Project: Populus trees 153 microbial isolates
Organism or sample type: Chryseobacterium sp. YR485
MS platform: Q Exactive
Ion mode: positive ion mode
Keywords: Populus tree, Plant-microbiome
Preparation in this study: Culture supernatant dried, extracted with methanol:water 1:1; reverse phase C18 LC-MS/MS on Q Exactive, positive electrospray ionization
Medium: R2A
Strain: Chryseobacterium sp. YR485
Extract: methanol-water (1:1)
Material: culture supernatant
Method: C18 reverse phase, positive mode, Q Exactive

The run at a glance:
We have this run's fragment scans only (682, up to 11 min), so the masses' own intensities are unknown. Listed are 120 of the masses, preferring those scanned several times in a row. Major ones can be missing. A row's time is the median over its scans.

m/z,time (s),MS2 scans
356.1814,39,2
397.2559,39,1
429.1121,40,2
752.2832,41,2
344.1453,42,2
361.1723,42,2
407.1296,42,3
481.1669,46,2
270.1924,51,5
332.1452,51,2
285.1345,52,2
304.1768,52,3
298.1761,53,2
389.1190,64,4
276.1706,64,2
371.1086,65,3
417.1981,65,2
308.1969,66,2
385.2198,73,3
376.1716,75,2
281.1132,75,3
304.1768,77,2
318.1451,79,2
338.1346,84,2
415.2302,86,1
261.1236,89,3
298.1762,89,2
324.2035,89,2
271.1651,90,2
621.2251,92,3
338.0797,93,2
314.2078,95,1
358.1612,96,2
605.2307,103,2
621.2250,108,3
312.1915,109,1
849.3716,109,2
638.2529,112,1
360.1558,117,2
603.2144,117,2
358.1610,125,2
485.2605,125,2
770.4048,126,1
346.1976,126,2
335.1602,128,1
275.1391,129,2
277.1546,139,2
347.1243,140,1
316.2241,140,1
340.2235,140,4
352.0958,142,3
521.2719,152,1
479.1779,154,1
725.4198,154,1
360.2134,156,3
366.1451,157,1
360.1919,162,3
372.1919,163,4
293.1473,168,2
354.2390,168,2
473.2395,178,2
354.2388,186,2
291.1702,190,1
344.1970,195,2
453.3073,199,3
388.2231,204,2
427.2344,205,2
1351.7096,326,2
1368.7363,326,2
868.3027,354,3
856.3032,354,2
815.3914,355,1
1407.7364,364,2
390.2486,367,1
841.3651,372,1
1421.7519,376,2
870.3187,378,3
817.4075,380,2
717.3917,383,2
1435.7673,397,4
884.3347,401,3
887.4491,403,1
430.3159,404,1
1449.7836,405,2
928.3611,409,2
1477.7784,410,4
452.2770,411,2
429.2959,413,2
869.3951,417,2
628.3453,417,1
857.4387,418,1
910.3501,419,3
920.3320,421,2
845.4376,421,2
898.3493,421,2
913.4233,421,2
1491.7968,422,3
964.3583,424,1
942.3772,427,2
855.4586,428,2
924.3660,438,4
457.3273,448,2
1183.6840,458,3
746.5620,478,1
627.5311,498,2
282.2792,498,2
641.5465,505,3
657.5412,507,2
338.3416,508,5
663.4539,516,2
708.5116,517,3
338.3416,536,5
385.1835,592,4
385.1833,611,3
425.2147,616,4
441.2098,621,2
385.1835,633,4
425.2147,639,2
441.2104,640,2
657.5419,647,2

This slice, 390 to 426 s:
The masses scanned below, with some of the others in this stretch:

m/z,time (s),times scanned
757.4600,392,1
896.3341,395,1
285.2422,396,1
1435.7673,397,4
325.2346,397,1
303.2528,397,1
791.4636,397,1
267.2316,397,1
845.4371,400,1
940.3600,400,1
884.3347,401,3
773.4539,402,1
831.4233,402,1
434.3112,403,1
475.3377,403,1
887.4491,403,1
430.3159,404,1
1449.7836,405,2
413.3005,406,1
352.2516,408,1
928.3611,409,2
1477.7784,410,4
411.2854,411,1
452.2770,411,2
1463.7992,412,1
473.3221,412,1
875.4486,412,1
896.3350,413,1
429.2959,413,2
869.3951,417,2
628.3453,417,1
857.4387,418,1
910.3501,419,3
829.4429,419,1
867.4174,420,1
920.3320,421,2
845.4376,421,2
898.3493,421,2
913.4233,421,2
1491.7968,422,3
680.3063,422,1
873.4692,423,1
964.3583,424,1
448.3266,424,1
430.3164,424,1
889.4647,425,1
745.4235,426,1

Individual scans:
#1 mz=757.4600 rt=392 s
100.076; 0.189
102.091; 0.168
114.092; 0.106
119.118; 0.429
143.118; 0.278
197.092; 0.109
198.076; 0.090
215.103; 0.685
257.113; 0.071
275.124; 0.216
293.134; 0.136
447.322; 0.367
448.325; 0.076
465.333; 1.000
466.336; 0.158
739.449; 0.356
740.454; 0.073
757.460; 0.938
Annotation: Mass differences fit H2O to 739.449. Candidate ion formulas, none certain: C37H65N4O12+, score 0.72. Top candidate: [M+H]+ of C37H64N4O12. Under C37H65N4O12+: fragments: 739.449 C37H63N4O11+, 465.333 C26H45N2O5+, 447.322 C26H43N2O4+, 293.134 C11H21N2O7+, 275.124 C11H19N2O6+, 257.113 C11H17N2O5+, 215.103 C9H15N2O4+, 198.076 C9H12NO4+, 197.092 C9H13N2O3+, 143.118 C7H15N2O+, 119.118 C5H15N2O+, 114.092 C6H12NO+, 102.091 C5H12NO+, 100.076 C5H10NO+.

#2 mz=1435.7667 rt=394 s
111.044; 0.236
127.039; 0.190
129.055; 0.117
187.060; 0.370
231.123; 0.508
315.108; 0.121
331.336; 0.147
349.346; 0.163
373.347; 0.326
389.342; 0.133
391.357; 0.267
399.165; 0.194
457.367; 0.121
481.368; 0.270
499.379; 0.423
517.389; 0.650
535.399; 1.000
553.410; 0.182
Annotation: By mass alone: 129.055 C6H9O3+, 127.039 C6H7O3+, 111.044 C6H7O2+.

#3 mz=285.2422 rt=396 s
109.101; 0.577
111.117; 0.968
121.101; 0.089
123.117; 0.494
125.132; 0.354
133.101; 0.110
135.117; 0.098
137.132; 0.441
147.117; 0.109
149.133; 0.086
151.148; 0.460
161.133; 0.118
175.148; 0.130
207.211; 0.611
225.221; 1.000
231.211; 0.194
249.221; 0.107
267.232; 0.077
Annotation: The ion is C17H33O3+. (p = 0.99).
Peak formulas, by exact mass:
267.232 = C17H31O2+ loss of H2O
249.221 = C17H29O+ loss of 2 H2O
231.211 = C17H27+ loss of 3 H2O
225.221 = C15H29O+ loss of C2H4O2
207.211 = C15H27+ loss of C2H6O3
151.148 = C11H19+
149.133 = C11H17+
147.117 = C11H15+
137.132 = C10H17+
135.117 = C10H15+
133.101 = C10H13+
125.132 = C9H17+
123.117 = C9H15+
121.101 = C9H13+
111.117 = C8H15+
109.101 = C8H13+

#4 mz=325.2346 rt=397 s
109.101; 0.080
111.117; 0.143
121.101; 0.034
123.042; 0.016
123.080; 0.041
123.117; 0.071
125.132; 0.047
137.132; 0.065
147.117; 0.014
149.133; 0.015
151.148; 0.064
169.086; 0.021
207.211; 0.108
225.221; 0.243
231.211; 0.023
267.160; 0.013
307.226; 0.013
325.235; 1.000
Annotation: C17H34NaO4+; most likely C17H34O4 as [M+Na]+. No structure assigned. This ion alone may not settle the call. (p = 0.93).
Peak formulas, by exact mass:
325.235 = C17H34NaO4+ precursor
231.211 = C17H27+
225.221 = C15H29O+
207.211 = C15H27+
151.148 = C11H19+
149.133 = C11H17+
147.117 = C11H15+
137.132 = C10H17+
125.132 = C9H17+
123.117 = C9H15+
123.080 = C8H11O+
123.042 = C5H8NaO2+
121.101 = C9H13+
111.117 = C8H15+
109.101 = C8H13+

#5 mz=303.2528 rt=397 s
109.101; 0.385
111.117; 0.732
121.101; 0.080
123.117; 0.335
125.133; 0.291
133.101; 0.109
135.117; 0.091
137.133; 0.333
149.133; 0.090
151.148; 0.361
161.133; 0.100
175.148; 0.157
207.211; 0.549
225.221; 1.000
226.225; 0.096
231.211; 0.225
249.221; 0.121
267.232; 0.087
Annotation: Appears at about the same time as scan 4, and together they fit one molecule, C17H34O4, as [M+Na]+ there and [M+H]+ here. So this ion is probably C17H35O4+.
Peak formulas, by exact mass:
267.232 = C17H31O2+ loss of 2 H2O
249.221 = C17H29O+ loss of 3 H2O
231.211 = C17H27+
225.221 = C15H29O+ loss of C2H6O3
207.211 = C15H27+
161.133 = C12H17+
151.148 = C11H19+
149.133 = C11H17+
137.133 = C10H17+
135.117 = C10H15+
133.101 = C10H13+
125.133 = C9H17+
123.117 = C9H15+
121.101 = C9H13+
111.117 = C8H15+
109.101 = C8H13+

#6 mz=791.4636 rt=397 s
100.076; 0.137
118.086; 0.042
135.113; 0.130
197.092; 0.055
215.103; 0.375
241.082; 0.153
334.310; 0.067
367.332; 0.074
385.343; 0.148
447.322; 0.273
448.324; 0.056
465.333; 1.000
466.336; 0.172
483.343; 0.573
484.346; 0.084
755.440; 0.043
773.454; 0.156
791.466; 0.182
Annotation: Mass differences fit H2O to 773.454. By mass alone: 135.113 C5H15N2O2+, 100.076 C5H10NO+.

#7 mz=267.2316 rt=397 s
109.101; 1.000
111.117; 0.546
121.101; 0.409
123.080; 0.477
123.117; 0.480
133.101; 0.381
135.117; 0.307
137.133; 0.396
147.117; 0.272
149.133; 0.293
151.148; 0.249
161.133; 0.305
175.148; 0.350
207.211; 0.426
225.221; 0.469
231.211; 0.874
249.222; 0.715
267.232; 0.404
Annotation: Appears at about the same time as scan 4, and the two masses fit one molecule, C17H34O4, as [M+Na]+ there and [M+H-2H2O]+ here. That would make the ion C17H31O2+.
Peak formulas, by exact mass:
267.232 = C17H31O2+ precursor
249.222 = C17H29O+ loss of H2O
231.211 = C17H27+ loss of 2 H2O
225.221 = C15H29O+ loss of C2H2O
207.211 = C15H27+ loss of C2H4O2
151.148 = C11H19+
149.133 = C11H17+
137.133 = C10H17+
135.117 = C10H15+
133.101 = C10H13+
123.117 = C9H15+
123.080 = C8H11O+
121.101 = C9H13+
111.117 = C8H15+
109.101 = C8H13+

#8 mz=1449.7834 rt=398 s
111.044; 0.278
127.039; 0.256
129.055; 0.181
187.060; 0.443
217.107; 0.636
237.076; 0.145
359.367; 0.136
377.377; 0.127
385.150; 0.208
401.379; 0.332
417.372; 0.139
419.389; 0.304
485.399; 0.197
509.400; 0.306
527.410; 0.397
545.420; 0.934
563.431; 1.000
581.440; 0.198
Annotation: Best ion formula, uncertain: C71H109N12O20+. A better scan would help confirm this. (p = 0.66).
Peak formulas, by exact mass:
509.400 = C34H53O3+
485.399 = C32H53O3+
419.389 = C28H51O2+
417.372 = C28H49O2+
401.379 = C28H49O+
377.377 = C26H49O+
359.367 = C26H47+
237.076 = C12H13O5+
217.107 = C10H17O5+
187.060 = C8H11O5+
129.055 = C6H9O3+
127.039 = C6H7O3+
111.044 = C6H7O2+

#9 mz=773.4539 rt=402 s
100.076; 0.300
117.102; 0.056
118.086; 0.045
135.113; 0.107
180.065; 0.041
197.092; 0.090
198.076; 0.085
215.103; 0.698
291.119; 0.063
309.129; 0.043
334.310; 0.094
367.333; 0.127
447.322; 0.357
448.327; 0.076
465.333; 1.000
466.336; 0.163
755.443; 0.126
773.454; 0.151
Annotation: Mass differences fit H2O to 755.443. By mass alone: 135.113 C5H15N2O2+, 117.102 C5H13N2O+, 100.076 C5H10NO+.

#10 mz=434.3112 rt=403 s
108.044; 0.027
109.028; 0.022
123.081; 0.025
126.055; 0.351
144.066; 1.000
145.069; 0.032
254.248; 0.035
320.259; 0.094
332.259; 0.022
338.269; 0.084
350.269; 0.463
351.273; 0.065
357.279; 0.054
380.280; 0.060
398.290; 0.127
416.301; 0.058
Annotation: C22H44NO7+; most likely C22H43NO7 as [M+H]+. No structure assigned. (p = 0.93).
Peak formulas, by exact mass:
416.301 = C22H42NO6+ loss of H2O
398.290 = C22H40NO5+ loss of 2 H2O
380.280 = C22H38NO4+ loss of 3 H2O
350.269 = C21H36NO3+
338.269 = C20H36NO3+
320.259 = C20H34NO2+
144.066 = C6H10NO3+
126.055 = C6H8NO2+

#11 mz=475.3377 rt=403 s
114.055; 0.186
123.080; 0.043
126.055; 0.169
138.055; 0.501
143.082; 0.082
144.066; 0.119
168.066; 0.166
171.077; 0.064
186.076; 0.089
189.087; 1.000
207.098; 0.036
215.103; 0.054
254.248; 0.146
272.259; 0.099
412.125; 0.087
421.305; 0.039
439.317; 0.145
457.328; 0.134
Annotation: C24H47N2O7+; most likely C24H46N2O7 as [M+H]+. No structure assigned. (p = 0.83).
Possible structures for C24H46N2O7 [M+H]+ (probability):
CCCCCCCCCCCCCCC(O)CC(=O)NC(C(=O)NC(CO)C(=O)O)C(C)O (in silico) (0.05)
CC(C)CCCCCCCCCCCC(O)CC(=O)NC(CO)C(=O)NC(C(=O)O)C(C)O (in silico) (0.04)
CCCCCCCCCCCCCCC(O)CC(=O)NC(CO)C(=O)NC(C(=O)O)C(C)O (in silico) (0.04)
something else (0.87)
Peak formulas, by exact mass:
457.328 = C24H45N2O6+ loss of H2O
439.317 = C24H43N2O5+ loss of 2 H2O
272.259 = C16H34NO2+
254.248 = C16H32NO+
215.103 = C9H15N2O4+
189.087 = C7H13N2O4+
186.076 = C8H12NO4+
171.077 = C7H11N2O3+
168.066 = C8H10NO3+
144.066 = C6H10NO3+
143.082 = C6H11N2O2+
138.055 = C7H8NO2+
126.055 = C6H8NO2+
123.080 = C8H11O+
114.055 = C5H8NO2+

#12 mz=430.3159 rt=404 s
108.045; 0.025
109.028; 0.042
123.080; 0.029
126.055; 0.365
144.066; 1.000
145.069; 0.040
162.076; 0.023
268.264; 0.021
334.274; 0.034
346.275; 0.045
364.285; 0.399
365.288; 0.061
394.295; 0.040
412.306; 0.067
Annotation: The ion is C23H44NO6+. (p = 1.00).
Peak formulas, by exact mass:
412.306 = C23H42NO5+ loss of H2O
364.285 = C22H38NO3+
346.275 = C22H36NO2+
144.066 = C6H10NO3+
126.055 = C6H8NO2+
109.028 = C6H5O2+

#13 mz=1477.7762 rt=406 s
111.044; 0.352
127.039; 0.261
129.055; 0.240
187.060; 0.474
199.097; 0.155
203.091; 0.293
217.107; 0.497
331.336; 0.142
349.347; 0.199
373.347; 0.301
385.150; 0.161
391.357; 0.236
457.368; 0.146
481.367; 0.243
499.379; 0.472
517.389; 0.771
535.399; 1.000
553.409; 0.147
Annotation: By mass alone: 129.055 C6H9O3+, 127.039 C6H7O3+, 111.044 C6H7O2+.

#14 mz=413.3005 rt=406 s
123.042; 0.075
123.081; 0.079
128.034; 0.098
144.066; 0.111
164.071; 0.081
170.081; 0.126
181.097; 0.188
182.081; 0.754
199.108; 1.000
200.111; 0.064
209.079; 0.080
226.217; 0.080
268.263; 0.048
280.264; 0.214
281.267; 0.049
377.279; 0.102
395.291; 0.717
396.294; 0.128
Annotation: Best ion formula, uncertain: C22H41N2O5+. (p = 0.64).
Peak formulas, by exact mass:
395.291 = C22H39N2O4+ loss of H2O
377.279 = C22H37N2O3+ loss of 2 H2O
280.264 = C18H34NO+
268.263 = C17H34NO+
226.217 = C14H28NO+
199.108 = C9H15N2O3+
182.081 = C9H12NO3+
181.097 = C9H13N2O2+
170.081 = C8H12NO3+
164.071 = C9H10NO2+
144.066 = C6H10NO3+
128.034 = C5H6NO3+
123.081 = C8H11O+

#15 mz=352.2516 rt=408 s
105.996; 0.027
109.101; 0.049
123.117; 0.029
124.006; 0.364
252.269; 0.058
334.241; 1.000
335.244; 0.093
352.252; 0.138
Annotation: C17H38NO4S+; most likely C17H37NO4S as [M+H]+. No structure assigned. (p = 0.97). Likely class: Organic sulfonic acids and derivatives.
Peak formulas, by exact mass:
352.252 = C17H38NO4S+ precursor
334.241 = C17H36NO3S+ loss of H2O
252.269 = C17H34N+
124.006 = C2H6NO3S+
109.101 = C8H13+

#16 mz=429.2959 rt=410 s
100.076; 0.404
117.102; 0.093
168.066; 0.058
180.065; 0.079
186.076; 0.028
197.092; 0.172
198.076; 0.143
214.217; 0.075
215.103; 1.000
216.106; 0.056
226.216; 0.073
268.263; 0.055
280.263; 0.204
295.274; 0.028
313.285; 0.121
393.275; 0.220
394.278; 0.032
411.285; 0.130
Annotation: C22H41N2O6+; most likely C22H40N2O6 as [M+H]+. No structure assigned. (p = 0.79).
Peak formulas, by exact mass:
411.285 = C22H39N2O5+ loss of H2O
393.275 = C22H37N2O4+ loss of 2 H2O
313.285 = C18H37N2O2+
280.263 = C18H34NO+
268.263 = C17H34NO+
226.216 = C14H28NO+
215.103 = C9H15N2O4+
214.217 = C13H28NO+
198.076 = C9H12NO4+
197.092 = C9H13N2O3+
180.065 = C9H10NO3+
168.066 = C8H10NO3+
117.102 = C5H13N2O+
100.076 = C5H10NO+

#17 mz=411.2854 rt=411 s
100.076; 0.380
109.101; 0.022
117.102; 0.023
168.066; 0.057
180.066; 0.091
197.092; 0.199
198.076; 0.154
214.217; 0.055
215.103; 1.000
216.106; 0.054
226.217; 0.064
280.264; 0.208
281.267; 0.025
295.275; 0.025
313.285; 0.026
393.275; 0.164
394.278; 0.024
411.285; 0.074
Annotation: Appears at about the same time as scan 16, and together they fit one molecule, C22H40N2O6, as [M+H]+ there and [M+H-H2O]+ here. So this ion is probably C22H39N2O5+.
Peak formulas, by exact mass:
411.285 = C22H39N2O5+ precursor
393.275 = C22H37N2O4+ loss of H2O
280.264 = C18H34NO+
226.217 = C14H28NO+
215.103 = C9H15N2O4+
214.217 = C13H28NO+
198.076 = C9H12NO4+
197.092 = C9H13N2O3+
180.066 = C9H10NO3+
168.066 = C8H10NO3+
100.076 = C5H10NO+

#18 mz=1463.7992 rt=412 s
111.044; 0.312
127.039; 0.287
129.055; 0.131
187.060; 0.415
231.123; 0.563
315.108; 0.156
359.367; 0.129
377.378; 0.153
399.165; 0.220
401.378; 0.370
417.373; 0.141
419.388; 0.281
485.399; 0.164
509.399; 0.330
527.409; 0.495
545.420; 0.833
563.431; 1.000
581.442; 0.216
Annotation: Best ion formula, uncertain: C72H111N12O20+. A better scan would help confirm this. (p = 0.74).
Peak formulas, by exact mass:
509.399 = C34H53O3+
485.399 = C32H53O3+
419.388 = C28H51O2+
417.373 = C28H49O2+
401.378 = C28H49O+
377.378 = C26H49O+
359.367 = C26H47+
231.123 = C11H19O5+
187.060 = C8H11O5+
129.055 = C6H9O3+
127.039 = C6H7O3+
111.044 = C6H7O2+

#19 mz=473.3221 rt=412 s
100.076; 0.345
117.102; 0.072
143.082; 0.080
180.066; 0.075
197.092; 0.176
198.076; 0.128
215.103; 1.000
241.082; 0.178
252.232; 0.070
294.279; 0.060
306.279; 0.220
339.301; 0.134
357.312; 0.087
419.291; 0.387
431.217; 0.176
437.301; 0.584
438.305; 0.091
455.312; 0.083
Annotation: C24H45N2O7+; most likely C24H44N2O7 as [M+H]+. No structure assigned. (p = 0.96).
Peak formulas, by exact mass:
455.312 = C24H43N2O6+ loss of H2O
437.301 = C24H41N2O5+ loss of 2 H2O
419.291 = C24H39N2O4+ loss of 3 H2O
357.312 = C20H41N2O3+
339.301 = C20H39N2O2+
306.279 = C20H36NO+
294.279 = C19H36NO+
252.232 = C16H30NO+
241.082 = C10H13N2O5+
215.103 = C9H15N2O4+
198.076 = C9H12NO4+
197.092 = C9H13N2O3+
180.066 = C9H10NO3+
143.082 = C6H11N2O2+
117.102 = C5H13N2O+
100.076 = C5H10NO+

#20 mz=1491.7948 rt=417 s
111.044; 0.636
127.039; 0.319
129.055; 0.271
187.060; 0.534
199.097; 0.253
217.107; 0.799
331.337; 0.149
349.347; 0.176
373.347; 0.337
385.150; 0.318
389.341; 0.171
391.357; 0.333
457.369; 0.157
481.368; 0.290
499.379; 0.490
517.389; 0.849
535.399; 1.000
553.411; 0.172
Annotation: By mass alone: 129.055 C6H9O3+, 127.039 C6H7O3+, 111.044 C6H7O2+.

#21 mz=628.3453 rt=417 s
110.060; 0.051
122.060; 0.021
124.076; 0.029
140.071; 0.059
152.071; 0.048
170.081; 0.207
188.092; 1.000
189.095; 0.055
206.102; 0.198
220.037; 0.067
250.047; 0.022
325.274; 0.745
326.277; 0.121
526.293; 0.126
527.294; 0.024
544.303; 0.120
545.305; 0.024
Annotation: C28H55NO12P+; most likely C28H54NO12P as [M+H]+. No structure assigned. (p = 0.84). Likely class: Glycerophospholipids.
Peak formulas, by exact mass:
544.303 = C27H47NO8P+
526.293 = C27H45NO7P+
325.274 = C20H37O3+
220.037 = C7H11NO5P+
206.102 = C8H16NO5+
188.092 = C8H14NO4+
170.081 = C8H12NO3+
152.071 = C8H10NO2+
140.071 = C7H10NO2+
110.060 = C6H8NO+

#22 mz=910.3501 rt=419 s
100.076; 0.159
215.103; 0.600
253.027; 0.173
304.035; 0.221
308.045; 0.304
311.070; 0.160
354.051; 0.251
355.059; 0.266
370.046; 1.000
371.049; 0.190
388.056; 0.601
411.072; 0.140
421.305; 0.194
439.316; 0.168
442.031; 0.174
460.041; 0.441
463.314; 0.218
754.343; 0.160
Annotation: By mass alone: 100.076 C5H10NO+.

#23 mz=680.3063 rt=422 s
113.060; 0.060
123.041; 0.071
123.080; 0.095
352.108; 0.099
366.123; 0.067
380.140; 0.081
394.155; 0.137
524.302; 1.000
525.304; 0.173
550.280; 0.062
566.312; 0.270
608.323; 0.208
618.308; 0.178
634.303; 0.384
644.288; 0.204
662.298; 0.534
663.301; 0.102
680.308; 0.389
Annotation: Mass differences fit H2O to 662.298. By mass alone: 123.080 C8H11O+, 113.060 C6H9O2+.

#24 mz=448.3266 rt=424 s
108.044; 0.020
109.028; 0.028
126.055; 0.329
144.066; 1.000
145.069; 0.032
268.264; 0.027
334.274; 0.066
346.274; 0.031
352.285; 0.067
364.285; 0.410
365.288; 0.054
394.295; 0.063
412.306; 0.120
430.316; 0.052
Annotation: C23H46NO7+; most likely C23H45NO7 as [M+H]+. No structure assigned. (p = 0.97).
Peak formulas, by exact mass:
430.316 = C23H44NO6+ loss of H2O
412.306 = C23H42NO5+ loss of 2 H2O
394.295 = C23H40NO4+ loss of 3 H2O
364.285 = C22H38NO3+
352.285 = C21H38NO3+
334.274 = C21H36NO2+
144.066 = C6H10NO3+
126.055 = C6H8NO2+

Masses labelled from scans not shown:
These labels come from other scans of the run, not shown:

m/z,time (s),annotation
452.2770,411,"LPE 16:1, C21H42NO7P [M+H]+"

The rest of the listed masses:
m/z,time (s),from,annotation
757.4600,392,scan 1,unassigned
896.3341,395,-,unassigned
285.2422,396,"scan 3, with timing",probably [M+H-H2O]+ of the molecule that gives 303.2528 (C17H34O4)
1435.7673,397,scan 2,unassigned
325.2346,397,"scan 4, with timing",probably [M+Na]+ of the molecule that gives 303.2528 (C17H34O4)
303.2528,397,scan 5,probably C17H34O4 [M+H]+
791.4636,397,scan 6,unassigned
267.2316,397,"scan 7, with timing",probably [M+H-2H2O]+ of the molecule that gives 303.2528 (C17H34O4)
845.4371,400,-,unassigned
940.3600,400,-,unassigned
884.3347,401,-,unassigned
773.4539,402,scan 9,unassigned
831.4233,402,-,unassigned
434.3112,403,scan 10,probably C22H43NO7 [M+H]+
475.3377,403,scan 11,probably C24H46N2O7 [M+H]+
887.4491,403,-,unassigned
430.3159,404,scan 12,C23H44NO6+
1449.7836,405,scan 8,tentatively C71H109N12O20+
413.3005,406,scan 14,tentatively C22H41N2O5+
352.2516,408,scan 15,probably C17H37NO4S [M+H]+
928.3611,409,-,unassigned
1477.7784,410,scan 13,unassigned
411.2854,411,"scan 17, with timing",probably [M+H-H2O]+ of the molecule that gives 429.2959 (C22H40N2O6)
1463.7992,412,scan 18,tentatively C72H111N12O20+
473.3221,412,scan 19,probably C24H44N2O7 [M+H]+
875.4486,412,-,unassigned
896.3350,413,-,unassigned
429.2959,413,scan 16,probably C22H40N2O6 [M+H]+
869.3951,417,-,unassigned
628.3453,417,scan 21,probably C28H54NO12P [M+H]+
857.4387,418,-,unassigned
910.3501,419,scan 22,unassigned
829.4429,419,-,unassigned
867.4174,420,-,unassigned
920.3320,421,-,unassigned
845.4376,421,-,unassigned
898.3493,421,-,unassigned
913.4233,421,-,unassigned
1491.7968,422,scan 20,unassigned
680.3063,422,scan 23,unassigned
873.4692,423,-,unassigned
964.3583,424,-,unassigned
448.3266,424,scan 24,probably C23H45NO7 [M+H]+
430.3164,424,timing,probably [M+H-H2O]+ of the molecule that gives 448.3266 (C23H45NO7)
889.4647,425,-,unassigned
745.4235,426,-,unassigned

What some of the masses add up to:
- At 397 s, 4 masses probably come from one molecule, C17H34O4: 303.2528 [M+H]+, 325.2346 [M+Na]+, 285.2422 [M+H-H2O]+ and 267.2316 [M+H-2H2O]+.
- At 413 s, 2 masses probably come from one molecule, C22H40N2O6: 429.2959 [M+H]+ and 411.2854 [M+H-H2O]+.
- At 424 s, 2 masses probably come from one molecule, C23H45NO7: 448.3266 [M+H]+ and 430.3164 [M+H-H2O]+.